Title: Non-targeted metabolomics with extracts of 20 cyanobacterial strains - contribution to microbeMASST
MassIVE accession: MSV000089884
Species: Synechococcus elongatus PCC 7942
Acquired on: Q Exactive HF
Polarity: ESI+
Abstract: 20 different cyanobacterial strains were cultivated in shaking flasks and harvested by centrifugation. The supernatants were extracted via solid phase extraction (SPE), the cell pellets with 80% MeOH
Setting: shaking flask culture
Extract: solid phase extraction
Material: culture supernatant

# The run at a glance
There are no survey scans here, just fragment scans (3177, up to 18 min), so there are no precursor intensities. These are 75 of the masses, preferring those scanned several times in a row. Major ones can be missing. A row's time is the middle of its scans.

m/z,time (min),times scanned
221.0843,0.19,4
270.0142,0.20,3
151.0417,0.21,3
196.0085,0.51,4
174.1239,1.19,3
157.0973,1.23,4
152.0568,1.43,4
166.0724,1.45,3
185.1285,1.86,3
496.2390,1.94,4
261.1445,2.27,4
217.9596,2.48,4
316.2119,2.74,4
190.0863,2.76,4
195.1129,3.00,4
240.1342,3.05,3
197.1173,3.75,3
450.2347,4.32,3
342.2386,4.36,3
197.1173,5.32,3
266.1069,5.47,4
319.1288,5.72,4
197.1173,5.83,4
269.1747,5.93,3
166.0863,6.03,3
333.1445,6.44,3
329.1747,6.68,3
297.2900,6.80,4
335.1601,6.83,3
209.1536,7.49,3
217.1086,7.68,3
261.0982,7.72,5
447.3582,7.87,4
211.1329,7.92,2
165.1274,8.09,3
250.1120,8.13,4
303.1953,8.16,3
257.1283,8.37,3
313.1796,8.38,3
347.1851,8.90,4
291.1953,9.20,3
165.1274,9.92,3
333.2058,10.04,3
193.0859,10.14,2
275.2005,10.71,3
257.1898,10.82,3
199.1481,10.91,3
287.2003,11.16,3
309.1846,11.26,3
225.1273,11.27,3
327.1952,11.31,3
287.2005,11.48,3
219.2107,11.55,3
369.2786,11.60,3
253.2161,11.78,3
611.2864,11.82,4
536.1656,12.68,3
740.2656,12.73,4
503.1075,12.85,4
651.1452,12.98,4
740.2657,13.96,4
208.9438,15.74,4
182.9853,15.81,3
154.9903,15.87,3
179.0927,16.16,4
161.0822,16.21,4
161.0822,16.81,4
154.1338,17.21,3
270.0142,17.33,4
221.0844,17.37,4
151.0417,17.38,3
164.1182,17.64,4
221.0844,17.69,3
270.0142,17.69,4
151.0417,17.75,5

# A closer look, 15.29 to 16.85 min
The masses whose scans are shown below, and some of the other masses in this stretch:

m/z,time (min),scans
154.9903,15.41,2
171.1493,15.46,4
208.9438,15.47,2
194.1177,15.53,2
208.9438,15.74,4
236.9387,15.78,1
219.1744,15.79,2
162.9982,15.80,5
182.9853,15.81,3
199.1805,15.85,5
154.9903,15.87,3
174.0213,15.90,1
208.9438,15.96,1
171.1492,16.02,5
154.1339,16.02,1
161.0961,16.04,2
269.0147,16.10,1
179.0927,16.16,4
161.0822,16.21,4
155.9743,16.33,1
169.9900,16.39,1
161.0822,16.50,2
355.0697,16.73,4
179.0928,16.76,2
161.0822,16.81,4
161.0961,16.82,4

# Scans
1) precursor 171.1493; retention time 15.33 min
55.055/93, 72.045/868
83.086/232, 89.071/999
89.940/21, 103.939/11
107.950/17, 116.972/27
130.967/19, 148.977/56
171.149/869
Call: Likely formula C9H18N2O ([M+H]+, ion C9H19N2O+). Estimated probability 0.90.
Candidates for C9H18N2O [M+H]+, with the chance of each: 3-Cyclohexyl-1,1-dimethylurea, CN(C)C(=O)NC1CCCCC1 0.28; something else 0.72

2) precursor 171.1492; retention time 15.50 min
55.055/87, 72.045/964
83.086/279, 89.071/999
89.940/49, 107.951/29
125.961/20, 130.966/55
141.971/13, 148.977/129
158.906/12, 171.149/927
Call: Assigned ions: 89.071 C3H9N2O+, 83.086 C6H11+, 72.045 C3H6NO+, 55.055 C4H7+. Likely formula C9H18N2O ([M+H]+, ion C9H19N2O+). Estimated probability 0.90.
Candidates for C9H18N2O [M+H]+, with the chance of each: 3-Cyclohexyl-1,1-dimethylurea, CN(C)C(=O)NC1CCCCC1 0.28; something else 0.72

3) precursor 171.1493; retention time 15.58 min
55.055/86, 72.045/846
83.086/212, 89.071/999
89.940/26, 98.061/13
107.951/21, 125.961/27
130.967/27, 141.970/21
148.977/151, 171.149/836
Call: Fragment formulas: 89.071 C3H9N2O+, 83.086 C6H11+, 72.045 C3H6NO+. Likely formula C9H18N2O ([M+H]+, ion C9H19N2O+). Estimated probability 0.90.
Candidates for C9H18N2O [M+H]+, with the chance of each: 3-Cyclohexyl-1,1-dimethylurea, CN(C)C(=O)NC1CCCCC1 0.28; something else 0.72

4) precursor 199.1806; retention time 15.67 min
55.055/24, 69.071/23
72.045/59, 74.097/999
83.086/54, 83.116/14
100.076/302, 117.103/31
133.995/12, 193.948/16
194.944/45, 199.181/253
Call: Assigned ions: 100.076 C5H10NO+, 74.097 C4H12N+. Likely formula C11H22N2O ([M+H]+, ion C11H23N2O+). Estimated probability 0.96. Likely class: Organic carbonic acids and derivatives.
Candidates for C11H22N2O [M+H]+, with the chance of each: 3-cyclohexyl-1,1-diethylurea, CCN(CC)C(=O)NC1CCCCC1 0.20; something else 0.80

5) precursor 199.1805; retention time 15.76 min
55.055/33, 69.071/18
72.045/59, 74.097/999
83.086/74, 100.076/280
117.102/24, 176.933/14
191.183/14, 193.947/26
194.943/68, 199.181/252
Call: Fragment formulas: 100.076 C5H10NO+, 74.097 C4H12N+. Likely formula C11H22N2O ([M+H]+, ion C11H23N2O+). Estimated probability 0.96.
Candidates for C11H22N2O [M+H]+, with the chance of each: 3-cyclohexyl-1,1-diethylurea, CCN(CC)C(=O)NC1CCCCC1 0.20; something else 0.80

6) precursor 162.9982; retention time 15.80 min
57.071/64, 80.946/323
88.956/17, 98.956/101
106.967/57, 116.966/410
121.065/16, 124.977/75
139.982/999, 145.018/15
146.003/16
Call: Likely inorganic or metal-containing ion. Estimated probability 0.80.

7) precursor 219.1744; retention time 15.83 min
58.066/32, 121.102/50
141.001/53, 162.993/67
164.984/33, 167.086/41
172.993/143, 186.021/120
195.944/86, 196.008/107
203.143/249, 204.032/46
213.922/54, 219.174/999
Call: Fragments: 203.143 C14H19O+, 121.102 C9H13+. Ion formula C15H23O+; adduct and structure open.

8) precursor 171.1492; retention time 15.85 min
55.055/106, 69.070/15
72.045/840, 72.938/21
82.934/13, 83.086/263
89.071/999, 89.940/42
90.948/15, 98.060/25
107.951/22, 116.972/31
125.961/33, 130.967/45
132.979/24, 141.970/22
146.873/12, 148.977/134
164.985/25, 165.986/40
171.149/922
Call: Tentatively 3-Cyclohexyl-1,1-dimethylurea, CN(C)C(=O)NC1CCCCC1 (C9H18N2O, [M+H]+). Estimated probability 0.55.
Candidates for C9H18N2O [M+H]+, with the chance of each: 3-Cyclohexyl-1,1-dimethylurea, CN(C)C(=O)NC1CCCCC1 0.55; something else 0.45

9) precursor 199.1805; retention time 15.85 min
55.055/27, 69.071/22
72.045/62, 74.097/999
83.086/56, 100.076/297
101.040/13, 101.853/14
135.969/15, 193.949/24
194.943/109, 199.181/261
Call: Likely formula C11H22N2O ([M+H]+, ion C11H23N2O+). Estimated probability 0.96.
Candidates for C11H22N2O [M+H]+, with the chance of each: 3-cyclohexyl-1,1-diethylurea, CCN(CC)C(=O)NC1CCCCC1 0.20; something else 0.80

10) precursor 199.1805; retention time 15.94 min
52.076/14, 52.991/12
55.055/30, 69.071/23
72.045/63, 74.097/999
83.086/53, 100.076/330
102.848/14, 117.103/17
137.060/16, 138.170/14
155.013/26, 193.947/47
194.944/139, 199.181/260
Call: Likely formula C11H22N2O ([M+H]+, ion C11H23N2O+). Estimated probability 0.95.
Candidates for C11H22N2O [M+H]+, with the chance of each: 3-cyclohexyl-1,1-diethylurea, CCN(CC)C(=O)NC1CCCCC1 0.20; something else 0.80

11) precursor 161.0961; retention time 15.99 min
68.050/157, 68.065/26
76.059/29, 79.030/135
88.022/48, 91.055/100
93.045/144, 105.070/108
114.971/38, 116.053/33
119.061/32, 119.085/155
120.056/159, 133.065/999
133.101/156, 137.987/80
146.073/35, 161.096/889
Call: Ion formula C11H13O+; adduct and structure open. Estimated probability 1.00.
Candidates for C11H14O2 [M+H-H2O]+, with the chance of each: 3-(4-ethylphenyl)propanoic Acid, CCc1ccc(CCC(=O)O)cc1 0.12; Ethyl 3-phenylpropionate, CCOC(=O)CCc1ccccc1 0.06; something else 0.82

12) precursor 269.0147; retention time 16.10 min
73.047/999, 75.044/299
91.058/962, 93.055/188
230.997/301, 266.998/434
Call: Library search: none. No formula scored well.

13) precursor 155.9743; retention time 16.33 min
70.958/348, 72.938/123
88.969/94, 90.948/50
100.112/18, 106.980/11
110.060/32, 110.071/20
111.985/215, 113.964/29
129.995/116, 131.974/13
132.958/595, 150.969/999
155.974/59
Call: Likely inorganic or metal-containing ion. Estimated probability 0.80.

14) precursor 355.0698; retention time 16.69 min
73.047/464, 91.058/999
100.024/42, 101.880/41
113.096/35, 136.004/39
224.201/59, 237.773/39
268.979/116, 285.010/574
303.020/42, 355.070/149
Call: Likely siloxane background ion. Estimated probability 0.95.

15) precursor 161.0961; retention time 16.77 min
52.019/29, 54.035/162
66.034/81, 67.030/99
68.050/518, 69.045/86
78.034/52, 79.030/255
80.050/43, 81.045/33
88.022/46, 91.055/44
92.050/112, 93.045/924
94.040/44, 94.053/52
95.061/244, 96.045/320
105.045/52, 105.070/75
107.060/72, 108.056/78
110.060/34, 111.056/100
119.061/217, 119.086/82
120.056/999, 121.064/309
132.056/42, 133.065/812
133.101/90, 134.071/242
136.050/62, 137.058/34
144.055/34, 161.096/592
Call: Ion formula probably C11H13O+.

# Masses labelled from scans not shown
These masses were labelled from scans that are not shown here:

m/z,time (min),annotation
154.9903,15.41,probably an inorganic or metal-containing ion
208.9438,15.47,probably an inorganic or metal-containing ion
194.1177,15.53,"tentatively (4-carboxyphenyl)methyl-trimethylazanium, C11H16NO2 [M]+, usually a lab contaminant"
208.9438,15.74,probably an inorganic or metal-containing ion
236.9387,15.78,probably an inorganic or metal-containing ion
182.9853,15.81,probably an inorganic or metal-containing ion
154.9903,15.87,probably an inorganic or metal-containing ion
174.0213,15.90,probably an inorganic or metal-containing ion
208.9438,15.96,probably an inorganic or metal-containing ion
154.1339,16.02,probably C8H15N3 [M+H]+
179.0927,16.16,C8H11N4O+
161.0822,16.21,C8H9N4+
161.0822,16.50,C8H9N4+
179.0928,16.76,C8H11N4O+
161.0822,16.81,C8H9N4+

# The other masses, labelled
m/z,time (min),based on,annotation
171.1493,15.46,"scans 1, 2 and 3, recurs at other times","probably C9H18N2O [M+H]+ (perhaps background, or a peak's tail)"
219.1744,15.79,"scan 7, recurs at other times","probably C15H23O+ (perhaps background, or a peak's tail)"
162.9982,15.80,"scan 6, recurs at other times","probably an inorganic or metal-containing ion (perhaps background, or a peak's tail)"
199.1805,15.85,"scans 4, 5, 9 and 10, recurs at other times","probably C11H22N2O [M+H]+ (perhaps background, or a peak's tail)"
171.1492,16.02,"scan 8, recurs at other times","tentatively 3-Cyclohexyl-1,1-dimethylurea, C9H18N2O [M+H]+ (perhaps background, or a peak's tail)"
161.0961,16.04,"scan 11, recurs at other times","C11H13O+ (perhaps background, or a peak's tail)"
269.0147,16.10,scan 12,unknown
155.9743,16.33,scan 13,probably an inorganic or metal-containing ion
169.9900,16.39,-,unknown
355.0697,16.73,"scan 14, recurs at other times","probably a siloxane background ion (perhaps background, or a peak's tail)"
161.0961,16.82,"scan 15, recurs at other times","tentatively C11H13O+ (perhaps background, or a peak's tail)"